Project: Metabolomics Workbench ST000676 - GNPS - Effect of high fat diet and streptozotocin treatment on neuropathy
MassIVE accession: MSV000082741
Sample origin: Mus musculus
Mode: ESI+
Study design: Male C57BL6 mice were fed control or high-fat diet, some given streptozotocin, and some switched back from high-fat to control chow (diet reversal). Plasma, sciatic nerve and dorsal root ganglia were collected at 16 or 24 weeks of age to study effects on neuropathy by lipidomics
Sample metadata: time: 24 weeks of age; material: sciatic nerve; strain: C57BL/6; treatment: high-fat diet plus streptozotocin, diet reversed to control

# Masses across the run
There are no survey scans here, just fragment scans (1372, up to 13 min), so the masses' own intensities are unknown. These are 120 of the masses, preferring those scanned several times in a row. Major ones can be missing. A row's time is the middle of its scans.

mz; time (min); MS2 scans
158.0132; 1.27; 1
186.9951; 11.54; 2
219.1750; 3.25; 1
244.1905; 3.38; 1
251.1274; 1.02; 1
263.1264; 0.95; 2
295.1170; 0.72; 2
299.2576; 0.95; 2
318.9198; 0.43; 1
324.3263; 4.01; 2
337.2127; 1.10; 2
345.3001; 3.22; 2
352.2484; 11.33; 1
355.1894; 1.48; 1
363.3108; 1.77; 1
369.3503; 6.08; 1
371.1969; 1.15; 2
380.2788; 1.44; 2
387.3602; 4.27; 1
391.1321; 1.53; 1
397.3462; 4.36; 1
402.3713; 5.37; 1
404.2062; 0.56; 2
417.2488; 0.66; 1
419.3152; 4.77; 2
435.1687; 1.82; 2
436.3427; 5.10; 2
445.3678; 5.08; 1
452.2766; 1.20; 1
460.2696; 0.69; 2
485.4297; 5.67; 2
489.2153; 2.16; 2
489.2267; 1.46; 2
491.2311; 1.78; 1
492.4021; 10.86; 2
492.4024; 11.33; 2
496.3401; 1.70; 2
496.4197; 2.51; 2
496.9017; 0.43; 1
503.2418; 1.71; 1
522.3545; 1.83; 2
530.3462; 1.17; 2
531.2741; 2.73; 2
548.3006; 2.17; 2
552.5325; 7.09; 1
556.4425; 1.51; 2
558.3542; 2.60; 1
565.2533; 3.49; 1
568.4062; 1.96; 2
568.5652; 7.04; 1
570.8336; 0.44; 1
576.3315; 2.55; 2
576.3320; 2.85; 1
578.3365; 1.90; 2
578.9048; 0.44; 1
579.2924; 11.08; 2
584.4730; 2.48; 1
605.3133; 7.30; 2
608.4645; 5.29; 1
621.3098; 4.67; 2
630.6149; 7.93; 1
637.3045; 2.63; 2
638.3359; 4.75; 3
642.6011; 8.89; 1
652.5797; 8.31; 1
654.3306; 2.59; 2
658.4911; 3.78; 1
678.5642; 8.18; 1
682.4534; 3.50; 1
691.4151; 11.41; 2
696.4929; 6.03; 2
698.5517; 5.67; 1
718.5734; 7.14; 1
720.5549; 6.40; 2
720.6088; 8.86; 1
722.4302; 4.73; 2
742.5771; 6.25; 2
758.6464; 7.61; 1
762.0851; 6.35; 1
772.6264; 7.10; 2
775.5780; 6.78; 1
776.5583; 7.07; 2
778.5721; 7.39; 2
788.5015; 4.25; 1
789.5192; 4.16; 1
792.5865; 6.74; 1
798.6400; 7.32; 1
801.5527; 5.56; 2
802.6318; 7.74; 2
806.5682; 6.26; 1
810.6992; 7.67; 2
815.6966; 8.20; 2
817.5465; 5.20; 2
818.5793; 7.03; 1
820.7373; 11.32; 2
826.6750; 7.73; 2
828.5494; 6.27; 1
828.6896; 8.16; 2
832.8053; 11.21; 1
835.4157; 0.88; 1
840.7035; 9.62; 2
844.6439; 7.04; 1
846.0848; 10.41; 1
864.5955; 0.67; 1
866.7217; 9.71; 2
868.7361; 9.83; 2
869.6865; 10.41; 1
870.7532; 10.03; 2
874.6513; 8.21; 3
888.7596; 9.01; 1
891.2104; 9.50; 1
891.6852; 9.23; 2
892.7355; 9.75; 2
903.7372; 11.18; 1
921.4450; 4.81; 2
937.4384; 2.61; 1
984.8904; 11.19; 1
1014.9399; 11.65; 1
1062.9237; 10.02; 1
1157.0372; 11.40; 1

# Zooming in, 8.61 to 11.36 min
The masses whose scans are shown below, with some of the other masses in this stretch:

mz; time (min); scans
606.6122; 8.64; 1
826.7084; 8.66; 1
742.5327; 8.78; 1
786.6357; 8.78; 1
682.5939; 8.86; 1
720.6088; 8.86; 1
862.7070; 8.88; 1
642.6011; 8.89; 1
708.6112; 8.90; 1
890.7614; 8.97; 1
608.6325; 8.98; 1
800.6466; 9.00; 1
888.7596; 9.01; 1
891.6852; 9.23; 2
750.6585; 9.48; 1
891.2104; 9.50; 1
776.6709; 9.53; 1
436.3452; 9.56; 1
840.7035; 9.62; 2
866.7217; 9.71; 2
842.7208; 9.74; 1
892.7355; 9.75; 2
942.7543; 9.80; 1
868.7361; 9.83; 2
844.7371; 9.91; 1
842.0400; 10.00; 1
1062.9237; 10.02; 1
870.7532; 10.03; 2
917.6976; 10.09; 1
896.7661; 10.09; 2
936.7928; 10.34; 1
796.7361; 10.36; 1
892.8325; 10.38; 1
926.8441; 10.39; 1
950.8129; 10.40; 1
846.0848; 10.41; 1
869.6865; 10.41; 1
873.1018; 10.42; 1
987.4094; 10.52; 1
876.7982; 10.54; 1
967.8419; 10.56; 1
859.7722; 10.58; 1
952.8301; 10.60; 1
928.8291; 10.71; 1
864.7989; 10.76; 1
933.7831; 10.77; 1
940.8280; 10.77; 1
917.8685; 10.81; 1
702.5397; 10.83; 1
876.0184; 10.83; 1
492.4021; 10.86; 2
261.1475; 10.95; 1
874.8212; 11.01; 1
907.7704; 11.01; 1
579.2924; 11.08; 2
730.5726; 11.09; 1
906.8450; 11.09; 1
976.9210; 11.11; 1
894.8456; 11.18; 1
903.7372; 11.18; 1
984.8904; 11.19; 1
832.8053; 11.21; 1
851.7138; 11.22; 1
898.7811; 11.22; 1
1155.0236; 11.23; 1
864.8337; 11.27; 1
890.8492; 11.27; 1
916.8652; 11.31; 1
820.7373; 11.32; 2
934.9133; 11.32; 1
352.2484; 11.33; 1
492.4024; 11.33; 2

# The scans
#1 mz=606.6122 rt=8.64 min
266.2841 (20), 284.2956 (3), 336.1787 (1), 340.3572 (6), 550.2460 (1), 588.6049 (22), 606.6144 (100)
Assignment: Composition C40H80NO2+; not identified further. Estimated probability 1.00. Likely class: Sphingolipids.
Chance of each structure for C40H79NO2 [M+H]+: N-[(E,2S,3R)-3-hydroxyoctadec-4-en-2-yl]docosanamide, CCCCCCCCCCCCCC=CC(O)C(C)NC(=O)CCCCCCCCCCCCCCCCCCCCC (43%); CCCCCCCCCCCCCC=CC(O)CCNC(=O)CCCCCCCCCCCCCCCCCCCCC (in silico) (3%); CCCCCCCCCCCCCC=CCC(CO)NC(=O)CCCCCCCCCCCCCCCCCCCCC (in silico) (3%); other (51%)
Annotated peaks: 606.6144 C40H80NO2+ precursor; 588.6049 C40H78NO+ loss of H2O; 340.3572 C22H46NO+; 284.2956 C18H38NO+; 266.2841 C18H36N+

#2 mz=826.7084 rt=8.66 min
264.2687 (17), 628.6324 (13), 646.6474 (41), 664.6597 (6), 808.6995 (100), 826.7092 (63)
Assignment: Ion C49H96NO8+, likely [M+H]+ of C49H95NO8; structure open. Estimated probability 0.99.
Annotated peaks: 826.7092 C49H96NO8+ precursor; 808.6995 C49H94NO7+ loss of H2O; 664.6597 C43H86NO3+ loss of C6H10O5; 646.6474 C43H84NO2+ loss of C6H12O6; 264.2687 C18H34N+

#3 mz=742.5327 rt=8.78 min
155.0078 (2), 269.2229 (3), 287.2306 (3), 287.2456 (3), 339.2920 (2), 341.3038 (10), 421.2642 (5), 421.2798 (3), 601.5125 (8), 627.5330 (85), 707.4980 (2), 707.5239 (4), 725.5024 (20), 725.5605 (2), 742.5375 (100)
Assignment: Composition C41H77NO8P+; not identified further. Estimated probability 0.95.
Annotated peaks: 742.5375 C41H77NO8P+ precursor; 341.3038 C21H41O3+

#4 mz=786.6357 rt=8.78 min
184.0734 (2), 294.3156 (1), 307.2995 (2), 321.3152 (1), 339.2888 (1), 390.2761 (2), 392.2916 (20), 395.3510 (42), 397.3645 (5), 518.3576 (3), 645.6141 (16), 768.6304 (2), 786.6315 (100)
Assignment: Ion C45H89NO7P+, likely [M+H]+ of C45H88NO7P; structure open. Estimated probability 1.00.
Annotated peaks: 786.6315 C45H89NO7P+ precursor; 768.6304 C45H87NO6P+ loss of H2O; 645.6141 C43H81O3+ loss of C2H8NO4P; 518.3576 C27H53NO6P+; 395.3510 C25H47O3+; 392.2916 C20H43NO4P+; 390.2761 C20H41NO4P+

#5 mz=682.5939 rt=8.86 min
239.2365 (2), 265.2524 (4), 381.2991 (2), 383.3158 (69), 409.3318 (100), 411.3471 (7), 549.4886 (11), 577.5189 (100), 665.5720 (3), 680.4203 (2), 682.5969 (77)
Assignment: Lipid: TG 38:1 (C41H76O6, [M+NH4]+).
Annotated peaks: 682.5969 C41H80NO6+ precursor; 577.5189 C37H69O4+ loss of C4H11NO2; 549.4886 C35H65O4+ loss of C6H15NO2; 411.3471 C25H47O4+; 409.3318 C25H45O4+; 383.3158 C23H43O4+

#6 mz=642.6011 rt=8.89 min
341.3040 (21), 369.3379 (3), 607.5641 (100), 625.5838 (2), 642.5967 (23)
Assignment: [M+NH4]+ of DG 18:0_18:0, C39H76O5 (rule-based lipid annotation).
Annotated peaks: 642.5967 C39H80NO5+ precursor; 607.5641 C39H75O4+ loss of H2O + NH3; 341.3040 C21H41O3+

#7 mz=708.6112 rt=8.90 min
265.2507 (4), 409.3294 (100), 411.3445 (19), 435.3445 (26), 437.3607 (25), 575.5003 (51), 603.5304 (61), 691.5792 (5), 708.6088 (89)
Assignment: triacylglycerol; TG 40:2; C43H78O6; [M+NH4]+.
Annotated peaks: 708.6088 C43H82NO6+ precursor; 603.5304 C39H71O4+ loss of C4H11NO2; 575.5003 C37H67O4+ loss of C6H15NO2; 437.3607 C27H49O4+; 435.3445 C27H47O4+; 411.3445 C25H47O4+; 409.3294 C25H45O4+; 265.2507 C18H33O+

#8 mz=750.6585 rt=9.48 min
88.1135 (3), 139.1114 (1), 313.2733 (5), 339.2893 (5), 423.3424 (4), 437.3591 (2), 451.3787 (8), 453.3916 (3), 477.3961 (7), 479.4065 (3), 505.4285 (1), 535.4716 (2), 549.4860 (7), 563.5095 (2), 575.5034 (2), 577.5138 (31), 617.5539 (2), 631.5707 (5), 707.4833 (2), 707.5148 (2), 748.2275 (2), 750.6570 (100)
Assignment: Composition C46H88NO6+; not identified further. Estimated probability 1.00. Likely class: Glycerolipids.
Annotated peaks: 750.6570 C46H88NO6+ precursor; 575.5034 C37H67O4+ loss of C9H21NO2; 549.4860 C35H65O4+; 535.4716 C34H63O4+; 505.4285 C32H57O4+; 479.4065 C30H55O4+; 477.3961 C30H53O4+; 453.3916 C28H53O4+; 451.3787 C28H51O4+; 339.2893 C21H39O3+; 313.2733 C19H37O3+; 139.1114 C9H15O+

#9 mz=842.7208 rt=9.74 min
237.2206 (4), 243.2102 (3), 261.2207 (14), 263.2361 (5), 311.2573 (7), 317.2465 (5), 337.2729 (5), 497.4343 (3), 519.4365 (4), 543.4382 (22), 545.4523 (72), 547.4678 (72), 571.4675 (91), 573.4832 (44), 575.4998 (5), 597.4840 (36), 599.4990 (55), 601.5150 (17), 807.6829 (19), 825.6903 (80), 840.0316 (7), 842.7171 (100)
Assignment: Composition C53H96NO6+; not identified further.

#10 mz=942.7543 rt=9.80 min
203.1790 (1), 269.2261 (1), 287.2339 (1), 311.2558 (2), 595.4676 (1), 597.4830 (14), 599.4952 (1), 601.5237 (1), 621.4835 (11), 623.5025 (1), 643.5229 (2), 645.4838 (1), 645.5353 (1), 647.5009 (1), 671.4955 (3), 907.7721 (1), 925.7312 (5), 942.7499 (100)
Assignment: Composition C61H100NO6+; not identified further. Estimated probability 0.99. Likely class: Glycerolipids.
Annotated peaks: 942.7499 C61H100NO6+ precursor; 925.7312 C61H97O6+ loss of NH3; 671.4955 C44H65NO4+•; 647.5009 C43H67O4+; 645.4838 C43H65O4+; 623.5025 C41H67O4+; 621.4835 C41H65O4+; 269.2261 C20H29+; 203.1790 C15H23+

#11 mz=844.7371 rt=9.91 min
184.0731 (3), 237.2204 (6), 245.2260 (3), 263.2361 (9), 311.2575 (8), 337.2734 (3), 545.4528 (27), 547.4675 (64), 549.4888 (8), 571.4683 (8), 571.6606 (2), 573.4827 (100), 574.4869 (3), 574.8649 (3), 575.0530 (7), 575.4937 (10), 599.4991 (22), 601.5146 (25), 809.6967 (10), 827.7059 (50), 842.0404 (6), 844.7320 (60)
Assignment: Composition C53H98NO6+; not identified further.

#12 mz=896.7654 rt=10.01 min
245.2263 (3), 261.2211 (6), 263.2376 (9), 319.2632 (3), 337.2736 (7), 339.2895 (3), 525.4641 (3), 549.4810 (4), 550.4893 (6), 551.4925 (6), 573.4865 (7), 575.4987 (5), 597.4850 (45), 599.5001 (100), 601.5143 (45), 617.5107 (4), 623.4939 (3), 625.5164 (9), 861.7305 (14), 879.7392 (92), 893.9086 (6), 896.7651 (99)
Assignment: [M+NH4]+ of TG 54:6, C57H98O6 (rule-based lipid annotation).
Annotated peaks: 896.7651 C57H102NO6+ precursor; 879.7392 C57H99O6+ loss of NH3; 861.7305 C57H97O5+ loss of H2O + NH3; 625.5164 C41H69O4+; 599.5001 C39H67O4+; 597.4850 C39H65O4+; 573.4865 C37H65O4+; 337.2736 C21H37O3+; 263.2376 C18H31O+; 261.2211 C18H29O+

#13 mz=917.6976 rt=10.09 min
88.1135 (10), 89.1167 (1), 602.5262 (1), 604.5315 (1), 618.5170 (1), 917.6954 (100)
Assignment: Comes out with scan 12, and together they fit one molecule, C57H98O6, as [M+NH4]+ there and [M+K]+ here. The ion is then C57H98KO6+.

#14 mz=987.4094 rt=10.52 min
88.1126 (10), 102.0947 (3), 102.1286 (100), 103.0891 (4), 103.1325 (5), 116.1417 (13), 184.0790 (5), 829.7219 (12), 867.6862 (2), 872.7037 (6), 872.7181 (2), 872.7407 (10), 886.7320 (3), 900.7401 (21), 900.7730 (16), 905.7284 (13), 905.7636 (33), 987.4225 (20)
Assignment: Low-mass fragments fit 102.1286 C6H16N+, 88.1126 C5H14N+.

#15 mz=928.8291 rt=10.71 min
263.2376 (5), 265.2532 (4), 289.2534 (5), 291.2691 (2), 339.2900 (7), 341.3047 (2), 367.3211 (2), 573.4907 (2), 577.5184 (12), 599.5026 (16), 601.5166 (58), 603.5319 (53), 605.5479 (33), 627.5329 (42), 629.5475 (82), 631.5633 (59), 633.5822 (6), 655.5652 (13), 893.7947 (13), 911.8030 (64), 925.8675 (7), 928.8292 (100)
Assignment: Lipid: TG 56:4 (C59H106O6, [M+NH4]+). Only the total of carbons and double bonds is known.
Annotated peaks: 928.8292 C59H110NO6+ precursor; 911.8030 C59H107O6+ loss of NH3; 893.7947 C59H105O5+ loss of H2O + NH3; 655.5652 C43H75O4+; 633.5822 C41H77O4+; 631.5633 C41H75O4+; 629.5475 C41H73O4+; 627.5329 C41H71O4+; 605.5479 C39H73O4+; 603.5319 C39H71O4+; 601.5166 C39H69O4+; 599.5026 C39H67O4+; 577.5184 C37H69O4+; 339.2900 C21H39O3+; 289.2534 C20H33O+; 265.2532 C18H33O+; 263.2376 C18H31O+

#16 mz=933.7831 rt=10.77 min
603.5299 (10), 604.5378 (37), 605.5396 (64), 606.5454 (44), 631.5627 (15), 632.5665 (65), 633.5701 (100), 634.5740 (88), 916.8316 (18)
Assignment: Elutes with scan 15, and the two masses fit one molecule, C59H106O6, as [M+NH4]+ there and [M+Na]+ here. The ion is then C59H106NaO6+.

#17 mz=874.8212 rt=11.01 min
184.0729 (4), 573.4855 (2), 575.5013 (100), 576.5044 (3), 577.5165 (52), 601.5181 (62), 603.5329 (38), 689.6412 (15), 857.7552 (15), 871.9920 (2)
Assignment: Ion formula probably C56H108NO5+. This ion alone may not settle the call. Estimated probability 0.86.
Annotated peaks: 689.6412 C45H85O4+ loss of C11H23NO; 603.5329 C39H71O4+; 577.5165 C37H69O4+; 575.5013 C37H67O4+

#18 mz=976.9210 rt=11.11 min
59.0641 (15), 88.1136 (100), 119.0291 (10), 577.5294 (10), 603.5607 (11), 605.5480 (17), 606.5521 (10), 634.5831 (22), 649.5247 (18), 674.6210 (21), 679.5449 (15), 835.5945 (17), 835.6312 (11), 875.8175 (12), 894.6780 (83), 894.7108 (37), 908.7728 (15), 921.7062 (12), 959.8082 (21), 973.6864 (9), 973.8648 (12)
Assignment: Ion formula probably C62H122NO6+.

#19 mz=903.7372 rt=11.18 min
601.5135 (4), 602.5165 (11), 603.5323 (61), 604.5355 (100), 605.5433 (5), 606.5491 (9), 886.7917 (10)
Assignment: Composition C57H100NaO6+; not identified further. This ion alone may not settle the call.

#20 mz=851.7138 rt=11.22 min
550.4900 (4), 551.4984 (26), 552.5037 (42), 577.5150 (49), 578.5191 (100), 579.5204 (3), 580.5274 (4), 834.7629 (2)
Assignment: Ion formula probably C53H96NaO6+. This ion alone may not settle the call.

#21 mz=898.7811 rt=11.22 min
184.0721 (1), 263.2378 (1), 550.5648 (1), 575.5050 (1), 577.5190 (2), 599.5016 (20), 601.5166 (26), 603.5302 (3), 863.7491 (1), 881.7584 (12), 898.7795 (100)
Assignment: [M+NH4]+ of TG 54:5, C57H100O6 (rule-based lipid annotation).
Annotated peaks: 898.7795 C57H104NO6+ precursor; 881.7584 C57H101O6+ loss of NH3; 601.5166 C39H69O4+; 599.5016 C39H67O4+; 577.5190 C37H69O4+

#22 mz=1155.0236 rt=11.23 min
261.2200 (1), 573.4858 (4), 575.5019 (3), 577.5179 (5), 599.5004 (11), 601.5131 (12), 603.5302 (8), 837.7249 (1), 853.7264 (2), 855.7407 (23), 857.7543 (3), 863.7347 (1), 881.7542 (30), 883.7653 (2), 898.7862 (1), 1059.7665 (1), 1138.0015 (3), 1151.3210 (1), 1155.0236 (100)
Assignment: Ion C73H136NO8+, likely [M+NH4]+ of C73H132O8; structure open. Estimated probability 0.99.
Chance of each structure for C73H132O8 [M+NH4]+: CCCCCC=CCC=CCCCCCCCC(=O)OCC(COC(=O)CCCCCCCC=CCC=CCCCCC)OC(=O)CCCCCCCC(CCCCCCCCC)OC(=O)CCCCCCCCCCCCCCC (22%); CCCCCC=CCC=CCCCCCCCC(=O)OCC(COC(=O)CCCCCCCC=CCC=CCCCCC)OC(=O)CCCCCC(CCCCCCCCCCC)OC(=O)CCCCCCCCCCCCCCC (18%); CCCCCC=CCC=CCCCCCCCC(=O)OCC(COC(=O)CCCCCCCC=CCC=CCCCCC)OC(=O)CCCC(CCCCCCCCCCCCC)OC(=O)CCCCCCCCCCCCCCC (13%); other (47%)
Annotated peaks: 1155.0236 C73H136NO8+ precursor; 1138.0015 C73H133O8+ loss of NH3; 881.7542 C57H101O6+; 863.7347 C53H99O8+; 857.7543 C55H101O6+; 855.7407 C55H99O6+; 853.7264 C55H97O6+

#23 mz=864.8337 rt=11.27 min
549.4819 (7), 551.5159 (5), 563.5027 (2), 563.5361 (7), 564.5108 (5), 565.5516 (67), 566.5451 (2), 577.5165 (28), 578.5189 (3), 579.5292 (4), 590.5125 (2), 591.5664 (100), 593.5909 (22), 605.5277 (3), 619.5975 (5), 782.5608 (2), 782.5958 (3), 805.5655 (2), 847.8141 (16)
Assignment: Ion formula probably C55H110NO5+. A better scan would help confirm this.

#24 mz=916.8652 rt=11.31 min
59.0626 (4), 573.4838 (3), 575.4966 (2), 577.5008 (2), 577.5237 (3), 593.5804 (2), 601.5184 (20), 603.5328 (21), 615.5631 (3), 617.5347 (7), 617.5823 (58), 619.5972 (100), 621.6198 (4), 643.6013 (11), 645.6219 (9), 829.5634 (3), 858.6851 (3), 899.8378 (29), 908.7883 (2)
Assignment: Ion formula probably C59H114NO5+.

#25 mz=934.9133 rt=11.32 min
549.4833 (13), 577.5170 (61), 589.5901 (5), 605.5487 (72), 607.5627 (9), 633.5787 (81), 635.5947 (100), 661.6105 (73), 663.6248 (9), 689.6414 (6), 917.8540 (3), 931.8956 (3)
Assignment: Ion formula probably C60H120NO5+.

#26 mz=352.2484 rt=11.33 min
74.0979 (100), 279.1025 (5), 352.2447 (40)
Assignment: Ion formula probably C20H34NO4+. A better scan would help confirm this.

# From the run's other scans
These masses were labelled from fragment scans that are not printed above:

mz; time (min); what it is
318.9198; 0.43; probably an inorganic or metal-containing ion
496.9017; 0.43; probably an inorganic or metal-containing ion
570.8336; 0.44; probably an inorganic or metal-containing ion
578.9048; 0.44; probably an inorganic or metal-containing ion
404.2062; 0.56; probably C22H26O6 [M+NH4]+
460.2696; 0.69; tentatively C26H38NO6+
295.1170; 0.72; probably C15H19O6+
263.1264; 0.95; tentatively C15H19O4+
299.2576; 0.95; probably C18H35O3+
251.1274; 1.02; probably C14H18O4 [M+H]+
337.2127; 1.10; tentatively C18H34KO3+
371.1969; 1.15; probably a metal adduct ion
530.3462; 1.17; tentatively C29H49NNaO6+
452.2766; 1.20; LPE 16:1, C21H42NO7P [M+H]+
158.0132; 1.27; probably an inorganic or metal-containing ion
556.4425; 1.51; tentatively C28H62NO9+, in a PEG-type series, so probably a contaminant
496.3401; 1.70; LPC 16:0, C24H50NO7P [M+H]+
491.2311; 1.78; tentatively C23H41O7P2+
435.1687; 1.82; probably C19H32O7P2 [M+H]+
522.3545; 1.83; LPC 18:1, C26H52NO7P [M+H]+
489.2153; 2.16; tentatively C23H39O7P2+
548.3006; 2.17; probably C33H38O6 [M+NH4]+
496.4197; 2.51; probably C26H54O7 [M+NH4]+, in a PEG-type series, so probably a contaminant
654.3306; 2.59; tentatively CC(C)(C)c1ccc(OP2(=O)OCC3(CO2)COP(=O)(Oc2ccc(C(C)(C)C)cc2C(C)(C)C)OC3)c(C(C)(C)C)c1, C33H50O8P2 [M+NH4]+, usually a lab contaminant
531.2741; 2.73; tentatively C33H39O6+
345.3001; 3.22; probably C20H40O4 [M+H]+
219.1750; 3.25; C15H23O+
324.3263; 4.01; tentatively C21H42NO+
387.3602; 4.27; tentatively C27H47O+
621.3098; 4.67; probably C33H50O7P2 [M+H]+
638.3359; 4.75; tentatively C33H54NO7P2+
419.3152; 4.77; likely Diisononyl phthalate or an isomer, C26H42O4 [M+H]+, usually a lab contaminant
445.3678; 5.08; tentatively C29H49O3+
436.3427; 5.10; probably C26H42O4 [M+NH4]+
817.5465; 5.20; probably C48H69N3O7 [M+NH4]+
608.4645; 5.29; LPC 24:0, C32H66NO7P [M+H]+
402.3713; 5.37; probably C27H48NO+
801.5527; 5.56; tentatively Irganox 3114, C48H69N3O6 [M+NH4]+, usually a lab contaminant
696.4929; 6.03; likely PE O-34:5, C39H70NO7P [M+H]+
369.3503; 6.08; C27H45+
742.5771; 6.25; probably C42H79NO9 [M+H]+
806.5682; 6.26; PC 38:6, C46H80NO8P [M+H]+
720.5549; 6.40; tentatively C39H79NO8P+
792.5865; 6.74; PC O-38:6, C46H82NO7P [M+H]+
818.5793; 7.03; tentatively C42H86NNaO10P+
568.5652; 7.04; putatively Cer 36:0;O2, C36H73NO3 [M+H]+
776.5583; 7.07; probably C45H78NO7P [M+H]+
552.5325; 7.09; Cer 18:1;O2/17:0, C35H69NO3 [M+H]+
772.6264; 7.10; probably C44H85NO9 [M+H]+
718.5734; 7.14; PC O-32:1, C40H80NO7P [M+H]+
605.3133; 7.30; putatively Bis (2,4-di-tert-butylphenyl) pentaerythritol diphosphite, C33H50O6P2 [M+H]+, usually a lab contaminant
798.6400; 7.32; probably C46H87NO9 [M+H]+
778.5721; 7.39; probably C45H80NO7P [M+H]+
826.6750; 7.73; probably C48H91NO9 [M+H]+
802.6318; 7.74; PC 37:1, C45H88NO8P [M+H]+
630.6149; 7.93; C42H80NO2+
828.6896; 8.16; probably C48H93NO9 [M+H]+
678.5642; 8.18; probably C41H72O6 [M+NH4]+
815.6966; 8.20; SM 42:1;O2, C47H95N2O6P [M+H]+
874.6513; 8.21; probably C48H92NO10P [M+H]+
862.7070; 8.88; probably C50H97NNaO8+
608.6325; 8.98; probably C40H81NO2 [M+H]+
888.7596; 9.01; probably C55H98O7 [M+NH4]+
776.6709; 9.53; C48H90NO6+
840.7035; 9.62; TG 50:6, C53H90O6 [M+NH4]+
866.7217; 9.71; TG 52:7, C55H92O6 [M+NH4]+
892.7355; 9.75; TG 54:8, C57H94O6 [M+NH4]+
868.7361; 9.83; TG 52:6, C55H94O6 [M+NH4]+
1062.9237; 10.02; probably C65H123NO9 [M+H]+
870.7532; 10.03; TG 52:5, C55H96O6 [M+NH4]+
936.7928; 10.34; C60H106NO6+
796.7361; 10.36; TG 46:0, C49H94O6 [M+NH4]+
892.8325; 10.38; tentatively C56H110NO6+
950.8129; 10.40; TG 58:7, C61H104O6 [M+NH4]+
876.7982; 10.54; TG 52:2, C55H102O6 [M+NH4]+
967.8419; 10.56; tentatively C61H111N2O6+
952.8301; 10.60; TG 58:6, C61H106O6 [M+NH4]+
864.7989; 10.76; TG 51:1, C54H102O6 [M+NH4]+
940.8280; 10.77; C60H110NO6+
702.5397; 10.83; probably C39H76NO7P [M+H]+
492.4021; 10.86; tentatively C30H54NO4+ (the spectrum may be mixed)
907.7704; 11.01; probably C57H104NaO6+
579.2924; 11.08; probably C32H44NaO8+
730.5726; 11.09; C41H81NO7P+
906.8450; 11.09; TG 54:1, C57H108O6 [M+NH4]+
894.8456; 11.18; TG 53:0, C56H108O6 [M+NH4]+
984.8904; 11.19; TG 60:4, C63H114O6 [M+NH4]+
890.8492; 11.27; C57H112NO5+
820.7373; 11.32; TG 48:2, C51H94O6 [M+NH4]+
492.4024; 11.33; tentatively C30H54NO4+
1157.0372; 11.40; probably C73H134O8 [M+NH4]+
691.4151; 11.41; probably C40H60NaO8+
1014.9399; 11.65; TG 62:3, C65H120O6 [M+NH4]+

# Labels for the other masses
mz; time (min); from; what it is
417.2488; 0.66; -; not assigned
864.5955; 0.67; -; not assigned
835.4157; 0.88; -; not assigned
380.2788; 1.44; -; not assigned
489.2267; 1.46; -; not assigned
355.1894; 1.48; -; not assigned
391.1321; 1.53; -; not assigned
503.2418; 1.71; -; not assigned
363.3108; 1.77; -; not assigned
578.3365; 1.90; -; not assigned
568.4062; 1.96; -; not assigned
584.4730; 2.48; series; probably an ethoxylated polymer, one of a series with steps of C2H4O
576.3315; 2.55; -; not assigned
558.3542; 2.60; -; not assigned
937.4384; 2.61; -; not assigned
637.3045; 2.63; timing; probably [M+H]+ of the molecule that gives 654.3306 (C33H50O8P2), usually a lab contaminant
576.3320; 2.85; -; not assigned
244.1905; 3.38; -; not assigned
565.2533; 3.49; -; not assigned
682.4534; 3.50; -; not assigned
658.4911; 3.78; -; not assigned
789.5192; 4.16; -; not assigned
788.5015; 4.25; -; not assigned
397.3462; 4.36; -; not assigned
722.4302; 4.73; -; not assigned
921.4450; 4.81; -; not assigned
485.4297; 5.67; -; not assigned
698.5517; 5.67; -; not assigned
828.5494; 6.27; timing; probably [M+Na]+ of the molecule that gives 806.5682 (PC 38:6)
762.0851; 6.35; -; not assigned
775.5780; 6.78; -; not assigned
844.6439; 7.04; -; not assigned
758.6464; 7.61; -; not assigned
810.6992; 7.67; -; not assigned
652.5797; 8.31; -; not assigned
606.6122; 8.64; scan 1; C40H80NO2+
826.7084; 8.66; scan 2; probably C49H95NO8 [M+H]+
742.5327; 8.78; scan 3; C41H77NO8P+
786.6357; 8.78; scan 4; probably C45H88NO7P [M+H]+
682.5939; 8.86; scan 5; TG 38:1, C41H76O6 [M+NH4]+
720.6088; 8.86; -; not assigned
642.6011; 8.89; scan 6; DG 18:0_18:0, C39H76O5 [M+NH4]+
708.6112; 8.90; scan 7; TG 40:2, C43H78O6 [M+NH4]+
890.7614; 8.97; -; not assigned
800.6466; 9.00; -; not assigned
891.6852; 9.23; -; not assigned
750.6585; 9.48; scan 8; C46H88NO6+
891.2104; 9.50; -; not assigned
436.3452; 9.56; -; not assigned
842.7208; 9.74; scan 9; probably C53H96NO6+
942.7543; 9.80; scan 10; C61H100NO6+
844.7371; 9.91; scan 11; probably C53H98NO6+
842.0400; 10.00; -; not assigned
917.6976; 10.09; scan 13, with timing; probably [M+K]+ of the molecule that gives 896.7661 (TG 54:6)
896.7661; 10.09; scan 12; TG 54:6, C57H98O6 [M+NH4]+
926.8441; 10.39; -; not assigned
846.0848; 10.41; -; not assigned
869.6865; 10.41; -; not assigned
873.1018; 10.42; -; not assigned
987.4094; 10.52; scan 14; not assigned
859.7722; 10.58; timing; probably [M+H]+ of the molecule that gives 876.7982 (TG 52:2)
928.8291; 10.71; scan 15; TG 56:4, C59H106O6 [M+NH4]+
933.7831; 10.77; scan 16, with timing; probably [M+Na]+ of the molecule that gives 928.8291 (TG 56:4)
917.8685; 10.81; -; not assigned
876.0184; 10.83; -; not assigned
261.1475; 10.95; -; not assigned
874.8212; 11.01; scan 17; tentatively C56H108NO5+
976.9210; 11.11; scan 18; tentatively C62H122NO6+
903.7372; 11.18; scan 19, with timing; probably [M+Na]+ of the molecule that gives 898.7811 (TG 54:5)
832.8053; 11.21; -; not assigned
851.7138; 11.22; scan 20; tentatively C53H96NaO6+
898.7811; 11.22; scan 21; TG 54:5, C57H100O6 [M+NH4]+
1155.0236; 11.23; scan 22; probably C73H132O8 [M+NH4]+
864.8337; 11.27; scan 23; tentatively C55H110NO5+
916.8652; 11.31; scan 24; tentatively C59H114NO5+
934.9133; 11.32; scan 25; tentatively C60H120NO5+
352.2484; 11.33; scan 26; tentatively C20H34NO4+
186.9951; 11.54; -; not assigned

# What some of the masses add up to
- At 2.59 min, 2 masses probably come from one molecule, tentatively CC(C)(C)c1ccc(OP2(=O)OCC3(CO2)COP(=O)(Oc2ccc(C(C)(C)C)cc2C(C)(C)C)OC3)c(C(C)(C)C)c1 (C33H50O8P2), usually a lab contaminant: 654.3306 [M+NH4]+ and 637.3045 [M+H]+.
- At 6.26 min, 2 masses probably come from one molecule, PC 38:6 (C46H80NO8P): 806.5682 [M+H]+ and 828.5494 [M+Na]+.
- At 10.09 min, 2 masses probably come from one molecule, TG 54:6 (C57H98O6): 896.7661 [M+NH4]+ and 917.6976 [M+K]+.
- At 10.54 min, 2 masses probably come from one molecule, TG 52:2 (C55H102O6): 876.7982 [M+NH4]+ and 859.7722 [M+H]+.
- At 10.71 min, 2 masses probably come from one molecule, TG 56:4 (C59H106O6): 928.8291 [M+NH4]+ and 933.7831 [M+Na]+.
- At 11.22 min, 2 masses probably come from one molecule, TG 54:5 (C57H100O6): 898.7811 [M+NH4]+ and 903.7372 [M+Na]+.